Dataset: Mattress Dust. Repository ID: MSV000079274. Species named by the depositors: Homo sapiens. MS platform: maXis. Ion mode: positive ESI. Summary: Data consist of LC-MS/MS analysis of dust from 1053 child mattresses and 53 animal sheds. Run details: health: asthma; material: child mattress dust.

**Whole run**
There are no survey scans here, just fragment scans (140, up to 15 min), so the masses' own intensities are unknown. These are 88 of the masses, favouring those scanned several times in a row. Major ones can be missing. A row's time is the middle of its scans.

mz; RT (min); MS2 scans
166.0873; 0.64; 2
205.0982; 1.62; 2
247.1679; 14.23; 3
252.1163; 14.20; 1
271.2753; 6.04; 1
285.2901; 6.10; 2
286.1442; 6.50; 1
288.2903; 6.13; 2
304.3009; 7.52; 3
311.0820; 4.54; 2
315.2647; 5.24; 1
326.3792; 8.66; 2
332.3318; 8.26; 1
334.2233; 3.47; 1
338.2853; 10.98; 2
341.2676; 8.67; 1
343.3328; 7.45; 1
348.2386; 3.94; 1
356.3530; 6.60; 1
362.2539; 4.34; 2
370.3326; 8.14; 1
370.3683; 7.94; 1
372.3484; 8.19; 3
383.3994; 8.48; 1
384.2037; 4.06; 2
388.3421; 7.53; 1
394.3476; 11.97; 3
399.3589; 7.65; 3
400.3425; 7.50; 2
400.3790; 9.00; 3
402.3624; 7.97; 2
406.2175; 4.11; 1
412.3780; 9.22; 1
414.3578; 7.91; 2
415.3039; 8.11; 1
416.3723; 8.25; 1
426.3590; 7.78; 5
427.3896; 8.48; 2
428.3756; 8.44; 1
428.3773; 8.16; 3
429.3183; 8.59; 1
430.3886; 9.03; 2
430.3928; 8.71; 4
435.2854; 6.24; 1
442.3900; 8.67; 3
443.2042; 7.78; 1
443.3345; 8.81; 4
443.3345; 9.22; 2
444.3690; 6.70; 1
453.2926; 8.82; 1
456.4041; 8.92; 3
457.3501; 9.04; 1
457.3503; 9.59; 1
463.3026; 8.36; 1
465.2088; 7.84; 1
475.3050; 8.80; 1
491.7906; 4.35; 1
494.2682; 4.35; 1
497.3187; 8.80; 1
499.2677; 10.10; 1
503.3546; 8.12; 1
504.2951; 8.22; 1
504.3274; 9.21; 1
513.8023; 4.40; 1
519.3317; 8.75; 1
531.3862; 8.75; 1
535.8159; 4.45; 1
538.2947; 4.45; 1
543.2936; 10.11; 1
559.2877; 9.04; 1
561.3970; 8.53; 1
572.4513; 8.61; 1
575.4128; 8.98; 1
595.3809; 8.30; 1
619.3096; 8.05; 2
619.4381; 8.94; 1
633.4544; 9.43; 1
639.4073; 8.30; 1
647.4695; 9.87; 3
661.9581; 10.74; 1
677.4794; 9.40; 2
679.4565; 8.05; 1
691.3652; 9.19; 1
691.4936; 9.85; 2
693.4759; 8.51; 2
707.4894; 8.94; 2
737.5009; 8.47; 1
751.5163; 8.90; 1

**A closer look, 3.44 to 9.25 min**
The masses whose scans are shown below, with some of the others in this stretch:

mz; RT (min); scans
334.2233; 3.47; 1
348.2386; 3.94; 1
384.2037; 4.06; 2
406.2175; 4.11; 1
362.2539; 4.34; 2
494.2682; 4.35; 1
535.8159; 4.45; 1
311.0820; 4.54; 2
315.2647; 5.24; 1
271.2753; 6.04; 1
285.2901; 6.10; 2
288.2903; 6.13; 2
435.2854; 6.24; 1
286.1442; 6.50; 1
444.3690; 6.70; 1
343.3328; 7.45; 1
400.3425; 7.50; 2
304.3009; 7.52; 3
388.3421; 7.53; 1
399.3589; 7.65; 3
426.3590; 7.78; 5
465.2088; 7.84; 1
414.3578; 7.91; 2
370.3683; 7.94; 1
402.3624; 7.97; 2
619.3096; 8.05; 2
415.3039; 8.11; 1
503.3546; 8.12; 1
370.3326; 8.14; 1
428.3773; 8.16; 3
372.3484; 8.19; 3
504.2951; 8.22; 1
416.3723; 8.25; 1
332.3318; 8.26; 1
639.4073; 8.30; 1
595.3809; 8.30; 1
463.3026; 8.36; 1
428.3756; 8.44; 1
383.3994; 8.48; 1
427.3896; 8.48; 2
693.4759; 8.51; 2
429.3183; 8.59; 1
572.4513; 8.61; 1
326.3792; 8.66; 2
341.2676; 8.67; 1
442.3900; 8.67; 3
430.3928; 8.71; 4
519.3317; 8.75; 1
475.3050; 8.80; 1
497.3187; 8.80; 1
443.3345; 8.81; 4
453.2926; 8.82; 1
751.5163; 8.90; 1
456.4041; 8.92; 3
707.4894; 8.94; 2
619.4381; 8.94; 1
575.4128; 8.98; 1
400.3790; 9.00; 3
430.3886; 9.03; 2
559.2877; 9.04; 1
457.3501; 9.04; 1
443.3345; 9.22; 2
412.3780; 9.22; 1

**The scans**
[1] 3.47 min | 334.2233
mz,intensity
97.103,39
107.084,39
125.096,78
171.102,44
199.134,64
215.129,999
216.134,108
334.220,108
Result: Tentative formulas, best first: C16H32NO6+ 0.57. Assuming C16H32NO6+: peaks explained: 215.129 C11H19O4+, 199.134 C11H19O3+, 171.102 C9H15O3+, 125.096 C8H13O+. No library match.

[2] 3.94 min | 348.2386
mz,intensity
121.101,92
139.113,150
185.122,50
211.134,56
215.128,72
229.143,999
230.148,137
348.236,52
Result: Tentative composition C17H34NO6+. (p = 0.67)

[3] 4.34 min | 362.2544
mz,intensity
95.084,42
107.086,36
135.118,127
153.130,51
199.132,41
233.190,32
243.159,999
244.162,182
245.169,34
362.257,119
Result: Tentative composition C18H36NO6+. This ion alone may not settle the call. (p = 0.60)

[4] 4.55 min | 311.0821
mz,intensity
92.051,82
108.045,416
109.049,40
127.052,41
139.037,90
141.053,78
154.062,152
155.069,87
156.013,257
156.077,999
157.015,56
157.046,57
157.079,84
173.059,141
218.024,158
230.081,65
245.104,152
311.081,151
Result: Fragment formulas: 245.104 C12H13N4O2+, 218.024 C6H8N3O4S+, 156.077 C6H10N3O2+, 156.013 C6H6NO2S+, 154.062 C6H8N3O2+, 108.045 C6H6NO+. Likely Sulfadimethoxine, COc1cc(NS(=O)(=O)c2ccc(N)cc2)nc(OC)n1 (C12H14N4O4S, [M+H]+). (p = 0.78). Class: Benzene and substituted derivatives.
Candidates for C12H14N4O4S [M+H]+, with the chance of each:
Sulfadimethoxine, COc1cc(NS(=O)(=O)c2ccc(N)cc2)nc(OC)n1 (0.78)
sulphamoprine, COc1cc(OC)nc(NS(=O)(=O)c2ccc(N)cc2)n1 (0.09)
Sulfadoxine, COc1ncnc(NS(=O)(=O)c2ccc(N)cc2)c1OC (0.05)
not listed (0.08)

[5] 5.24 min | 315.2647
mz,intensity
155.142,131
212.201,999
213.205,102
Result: Assigned product ions: 212.201 C13H26NO+, 155.142 C10H19O+. Tentatively 2-[3-(decanoylamino)propyl-dimethylazaniumyl]acetate, CCCCCCCCCC(=O)NCCC[N+](C)(C)CC(=O)[O-] (C17H34N2O3, [M+H]+). (p = 0.54).
Candidates for C17H34N2O3 [M+H]+, with the chance of each:
2-[3-(decanoylamino)propyl-dimethylazaniumyl]acetate, CCCCCCCCCC(=O)NCCC[N+](C)(C)CC(=O)[O-] (0.54)
not listed (0.46)

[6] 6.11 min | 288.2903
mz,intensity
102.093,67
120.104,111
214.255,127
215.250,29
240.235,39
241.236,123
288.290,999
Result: Peaks explained: 240.235 C15H30NO+, 214.255 C14H32N+, 102.093 C5H12NO+. Tentatively 2,3-dihydroxypropyl-dodecyl-dimethylazanium, CCCCCCCCCCCC[N+](C)(C)CC(O)CO or a related isomer (C17H38NO2, [M]+).

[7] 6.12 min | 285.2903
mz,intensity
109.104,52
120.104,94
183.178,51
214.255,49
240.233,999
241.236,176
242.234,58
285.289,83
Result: Precursor loses C2H7N to 240.233. Fragments: 240.233 C15H30NO+, 214.255 C14H32N+. Likely N-[3-(Dimethylamino)propyl]dodecanamide, CCCCCCCCCCCC(=O)NCCCN(C)C or a close isomer (C17H36N2O, [M+H]+). (p = 0.89) Class: Fatty Acyls.

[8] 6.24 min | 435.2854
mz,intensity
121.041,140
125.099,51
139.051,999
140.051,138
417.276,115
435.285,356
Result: Precursor loses H2O to 417.276. Likely formula C24H38N2O5 ([M+H]+, ion C24H39N2O5+). (p = 0.83).
Candidates for C24H38N2O5 [M+H]+, with the chance of each:
O=C(O)CCCCCCCCCCCCCCCCC(=O)Nc1ncccc1C(=O)O (in silico) (0.11)
not listed (0.89)

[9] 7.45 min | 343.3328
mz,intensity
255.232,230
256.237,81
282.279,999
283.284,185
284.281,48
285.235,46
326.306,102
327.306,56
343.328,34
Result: Precursor loses NH3 to 326.306. Fragment formulas: 282.279 C18H36NO+, 255.232 C16H31O2+. Likely formula C20H42N2O2 ([M+H]+, ion C20H43N2O2+). (p = 0.99)

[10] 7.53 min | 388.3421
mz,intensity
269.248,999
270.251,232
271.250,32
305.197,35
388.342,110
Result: Likely formula C22H46NO4 ([M]+, ion C22H46NO4+). (p = 0.73).
Candidates for C22H46NO4 [M]+, with the chance of each:
CCCCCCCCCCCCCCC(=O)OCC[N+](C)(CCO)CCO (in silico) (0.14)
CCCCCCCCCCCCCC(=O)OCCC[N+](C)(CCO)CCO (in silico) (0.03)
not listed (0.83)

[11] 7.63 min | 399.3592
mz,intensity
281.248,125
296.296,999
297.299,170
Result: Fragment formulas: 296.296 C19H38NO+, 281.248 C18H33O2+. Likely pendecamaine, CCCCCCCCCCCCCCCC(=O)NCCC[N+](C)(C)CC(=O)[O-] or a close isomer (C23H46N2O3, [M+H]+). (p = 0.80) Class: Carboxylic acids and derivatives.

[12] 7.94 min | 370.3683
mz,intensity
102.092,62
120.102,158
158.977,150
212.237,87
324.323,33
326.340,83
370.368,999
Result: Assigned ions: 326.340 C21H44NO+, 212.237 C14H30N+, 120.102 C5H14NO2+. Likely bis(2-hydroxyethyl)-methyl-[(Z)-octadec-9-enyl]azanium, CCCCCCCCC=CCCCCCCCC[N+](C)(CCO)CCO or a close isomer (C23H48NO2, [M]+). (p = 0.72)

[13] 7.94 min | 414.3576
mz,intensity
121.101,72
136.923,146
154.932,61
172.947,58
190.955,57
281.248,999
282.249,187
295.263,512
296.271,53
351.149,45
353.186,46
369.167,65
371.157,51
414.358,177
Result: Assigned product ions: 295.263 C19H35O2+, 281.248 C18H33O2+, 121.101 C9H13+. Tentative composition C24H48NO4+. (p = 0.66).
Candidates for C24H48NO4 [M]+, with the chance of each:
2-(3-acetyloxyheptadecanoyloxy)ethyl-trimethylazanium, CCCCCCCCCCCCCCC(CC(=O)OCC[N+](C)(C)C)OC(C)=O (0.13)
CCCCCCCCCCCCCC(CC(=O)OCC[N+](C)(C)C)OC(=O)CC (0.05)
not listed (0.82)

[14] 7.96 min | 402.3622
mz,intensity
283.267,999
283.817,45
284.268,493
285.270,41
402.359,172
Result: Tentative composition C23H48NO4+. Some main peaks are unassigned, so the spectrum may be mixed.

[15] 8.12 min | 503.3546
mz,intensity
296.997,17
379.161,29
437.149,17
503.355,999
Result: Tentative composition C27H51O8+. This ion alone may not settle the call.

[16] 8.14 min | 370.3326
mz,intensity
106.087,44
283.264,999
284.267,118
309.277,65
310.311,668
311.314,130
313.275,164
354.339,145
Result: Precursor loses C2H4O2 to 310.311. Assigned product ions: 310.311 C20H40NO+, 283.264 C18H35O2+. Likely formula C22H43NO3 ([M+H]+, ion C22H44NO3+). (p = 0.72).
Candidates for C22H43NO3 [M+H]+, with the chance of each:
2-(octadecanoylamino)ethyl acetate, CCCCCCCCCCCCCCCCCC(=O)NCCOC(C)=O (0.07)
not listed (0.93)

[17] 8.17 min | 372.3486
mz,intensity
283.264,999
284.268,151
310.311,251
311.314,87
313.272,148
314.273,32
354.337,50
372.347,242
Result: Precursor loses C3H9N to 313.272. Peaks explained: 354.337 C22H44NO2+, 313.272 C19H37O3+, 310.311 C20H40NO+, 283.264 C18H35O2+. Likely formula C22H45NO3 ([M+H]+, ion C22H46NO3+). (p = 0.81).
Candidates for C22H46NO3 [M]+, with the chance of each:
2-hexadecanoyloxyethyl-(2-hydroxyethyl)-dimethylazanium, CCCCCCCCCCCCCCCC(=O)OCC[N+](C)(C)CCO (0.11)
not listed (0.89)

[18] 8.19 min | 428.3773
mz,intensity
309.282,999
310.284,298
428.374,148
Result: Tentatively CCCCCCCCC=CCCCCCCCC(=O)OCC[N+](C)(CCO)CCO or a related isomer (C25H50NO4, [M]+). (p = 0.59)

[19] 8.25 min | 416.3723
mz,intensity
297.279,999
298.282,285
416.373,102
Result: Tentative composition C24H50NO4+. (p = 0.75).
Candidates for C24H50NO4 [M]+, with the chance of each:
CCCCCCCCCCCCCCCCC(=O)OCC[N+](C)(CCO)CCO (in silico) (0.11)
not listed (0.89)

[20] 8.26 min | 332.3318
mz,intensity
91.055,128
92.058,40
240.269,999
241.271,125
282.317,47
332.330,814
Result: Peaks explained: 282.317 C19H40N+, 240.269 C16H34N+, 91.055 C7H7+. Tentatively Benzyl-dimethyl-tetradecylammonium, CCCCCCCCCCCCCC[N+](C)(C)Cc1ccccc1 or a related isomer (C23H42N, [M]+). (p = 0.65).
Candidates, with the chance of each:
Benzyl-dimethyl-tetradecylammonium, CCCCCCCCCCCCCC[N+](C)(C)Cc1ccccc1 as [M]+ (0.36)
N-benzylhexadecan-1-amine, CCCCCCCCCCCCCCCCNCc1ccccc1 as [M+H]+ (0.03)
not listed (0.61)

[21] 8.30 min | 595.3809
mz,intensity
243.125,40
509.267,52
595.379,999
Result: Tentative composition C33H55O9+. This scan alone may not settle the call.

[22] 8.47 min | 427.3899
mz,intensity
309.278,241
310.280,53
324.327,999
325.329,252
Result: Assigned product ions: 324.327 C21H42NO+, 309.278 C20H37O2+. Tentatively carboxymethyl-dimethyl-[3-(octadecanoylamino)propyl]azanium, CCCCCCCCCCCCCCCCCC(=O)NCCC[N+](C)(C)CC(=O)[O-] or a related isomer (C25H50N2O3, [M+H]+). (p = 0.67)

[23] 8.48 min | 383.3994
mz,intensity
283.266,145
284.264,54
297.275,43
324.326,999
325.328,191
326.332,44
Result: Precursor loses C3H9N to 324.326. Tentatively trimethyl-[3-(octadecanoylamino)propyl]azanium, CCCCCCCCCCCCCCCCCC(=O)NCCC[N+](C)(C)C or a related isomer (C24H51N2O, [M]+). (p = 0.51). Class: Fatty Acyls.
Candidates for C24H51N2O [M]+, with the chance of each:
trimethyl-[3-(octadecanoylamino)propyl]azanium, CCCCCCCCCCCCCCCCCC(=O)NCCC[N+](C)(C)C (0.42)
trimethyl-[2-[methyl(octadecanoyl)amino]ethyl]azanium, CCCCCCCCCCCCCCCCCC(=O)N(C)CC[N+](C)(C)C (0.04)
not listed (0.54)

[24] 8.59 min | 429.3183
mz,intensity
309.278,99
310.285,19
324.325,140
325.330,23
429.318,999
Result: Ion formula C22H46NaO6+; adduct and structure open. This ion alone may not settle the call.

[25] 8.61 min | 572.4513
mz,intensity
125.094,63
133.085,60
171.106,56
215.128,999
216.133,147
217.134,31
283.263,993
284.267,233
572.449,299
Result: Assigned ions: 283.263 C18H35O2+, 215.128 C11H19O4+. Tentative composition C32H62NO7+. (p = 0.67).
Candidates for C32H62NO7 [M]+, with the chance of each:
CCCCCCCCCCCCCCCC(=O)OCC[N+](C)(CCO)CCOC(=O)CCCCCCCC(=O)O (in silico) (0.14)
not listed (0.86)

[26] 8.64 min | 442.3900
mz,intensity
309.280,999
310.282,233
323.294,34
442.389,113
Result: Tentative composition C26H52NO4+. This scan alone may not settle the call. (p = 0.86)

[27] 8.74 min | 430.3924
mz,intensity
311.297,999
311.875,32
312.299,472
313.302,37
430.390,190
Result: Tentatively bis(2-hydroxyethyl)-methyl-(2-octadecanoyloxyethyl)azanium, CCCCCCCCCCCCCCCCCC(=O)OCC[N+](C)(CCO)CCO or a related isomer (C25H52NO4, [M]+). (p = 0.62)

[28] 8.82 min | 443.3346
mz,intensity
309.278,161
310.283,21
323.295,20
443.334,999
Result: Likely formula C23H48O6 ([M+Na]+, ion C23H48NaO6+). (p = 0.79) Class: Organooxygen compounds. This ion alone may not settle the call.

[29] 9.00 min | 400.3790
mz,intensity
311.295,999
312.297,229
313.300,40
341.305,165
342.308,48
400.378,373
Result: Precursor loses C3H9N to 341.305. Fragment formulas: 341.305 C21H41O3+, 311.295 C20H39O2+. Likely formula C24H50NO3 ([M]+, ion C24H50NO3+). (p = 0.81)

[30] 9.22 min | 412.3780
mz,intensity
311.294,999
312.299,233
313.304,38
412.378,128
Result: Tentative composition C25H50NO3+. (p = 0.74).
Candidates for C25H50NO3 [M]+, with the chance of each:
2-(4-methylmorpholin-4-ium-4-yl)ethyl octadecanoate, CCCCCCCCCCCCCCCCCC(=O)OCC[N+]1(C)CCOCC1 (0.24)
not listed (0.76)

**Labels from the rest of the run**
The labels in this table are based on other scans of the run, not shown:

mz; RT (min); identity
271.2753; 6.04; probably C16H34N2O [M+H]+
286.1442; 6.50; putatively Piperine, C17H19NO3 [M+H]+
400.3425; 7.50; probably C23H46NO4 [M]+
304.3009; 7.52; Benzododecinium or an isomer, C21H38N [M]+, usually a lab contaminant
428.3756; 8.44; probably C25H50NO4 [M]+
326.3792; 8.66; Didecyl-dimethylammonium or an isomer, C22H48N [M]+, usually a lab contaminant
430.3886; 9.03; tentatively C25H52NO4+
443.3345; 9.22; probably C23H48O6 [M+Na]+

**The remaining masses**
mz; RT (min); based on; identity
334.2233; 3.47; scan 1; unlabelled
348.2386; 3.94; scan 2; tentatively C17H34NO6+
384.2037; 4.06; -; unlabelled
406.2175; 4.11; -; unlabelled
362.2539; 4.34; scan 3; tentatively C18H36NO6+
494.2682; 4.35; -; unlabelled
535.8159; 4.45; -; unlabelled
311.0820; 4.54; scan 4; likely Sulfadimethoxine, C12H14N4O4S [M+H]+, often an added standard
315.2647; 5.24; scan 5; tentatively 2-[3-(decanoylamino)propyl-dimethylazaniumyl]acetate, C17H34N2O3 [M+H]+, usually a lab contaminant
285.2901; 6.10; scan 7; likely N-[3-(Dimethylamino)propyl]dodecanamide or an isomer, C17H36N2O [M+H]+, usually a lab contaminant
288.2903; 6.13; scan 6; tentatively 2,3-dihydroxypropyl-dodecyl-dimethylazanium or an isomer, C17H38NO2 [M]+, usually a lab contaminant
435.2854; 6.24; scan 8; probably C24H38N2O5 [M+H]+
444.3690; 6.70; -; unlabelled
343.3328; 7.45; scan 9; probably C20H42N2O2 [M+H]+
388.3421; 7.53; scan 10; probably C22H46NO4 [M]+
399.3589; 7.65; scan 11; likely pendecamaine or an isomer, C23H46N2O3 [M+H]+, usually a lab contaminant
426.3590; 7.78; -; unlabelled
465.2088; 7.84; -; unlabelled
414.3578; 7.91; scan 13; tentatively C24H48NO4+
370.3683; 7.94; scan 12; likely bis(2-hydroxyethyl)-methyl-[(Z)-octadec-9-enyl]azanium or an isomer, C23H48NO2 [M]+, usually a lab contaminant
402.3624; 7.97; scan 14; tentatively C23H48NO4+ (the spectrum may be mixed)
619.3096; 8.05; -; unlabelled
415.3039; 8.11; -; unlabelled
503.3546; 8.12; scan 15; tentatively C27H51O8+
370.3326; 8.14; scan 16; probably C22H43NO3 [M+H]+
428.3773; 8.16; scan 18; tentatively CCCCCCCCC=CCCCCCCCC(=O)OCC[N+](C)(CCO)CCO or an isomer, C25H50NO4 [M]+, usually a lab contaminant
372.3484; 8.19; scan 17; probably C22H45NO3 [M+H]+
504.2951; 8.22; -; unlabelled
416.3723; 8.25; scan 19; tentatively C24H50NO4+
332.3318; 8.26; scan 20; tentatively Benzyl-dimethyl-tetradecylammonium or an isomer, C23H42N [M]+, usually a lab contaminant
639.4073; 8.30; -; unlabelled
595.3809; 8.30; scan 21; tentatively C33H55O9+
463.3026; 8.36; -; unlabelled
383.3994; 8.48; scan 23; tentatively trimethyl-[3-(octadecanoylamino)propyl]azanium or an isomer, C24H51N2O [M]+
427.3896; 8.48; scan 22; tentatively carboxymethyl-dimethyl-[3-(octadecanoylamino)propyl]azanium or an isomer, C25H50N2O3 [M+H]+, usually a lab contaminant
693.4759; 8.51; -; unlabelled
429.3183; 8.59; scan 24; probably C22H46NaO6+
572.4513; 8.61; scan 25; tentatively C32H62NO7+
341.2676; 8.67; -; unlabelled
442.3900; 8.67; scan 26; tentatively C26H52NO4+
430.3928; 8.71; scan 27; tentatively bis(2-hydroxyethyl)-methyl-(2-octadecanoyloxyethyl)azanium or an isomer, C25H52NO4 [M]+, usually a lab contaminant
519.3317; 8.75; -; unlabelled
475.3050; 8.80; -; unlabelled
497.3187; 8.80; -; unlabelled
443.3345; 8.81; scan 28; probably C23H48O6 [M+Na]+
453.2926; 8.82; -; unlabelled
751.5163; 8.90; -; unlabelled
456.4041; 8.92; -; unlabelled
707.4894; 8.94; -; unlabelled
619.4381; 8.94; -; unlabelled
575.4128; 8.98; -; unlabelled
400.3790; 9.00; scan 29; probably C24H50NO3 [M]+
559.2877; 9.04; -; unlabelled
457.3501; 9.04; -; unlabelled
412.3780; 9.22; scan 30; tentatively C25H50NO3+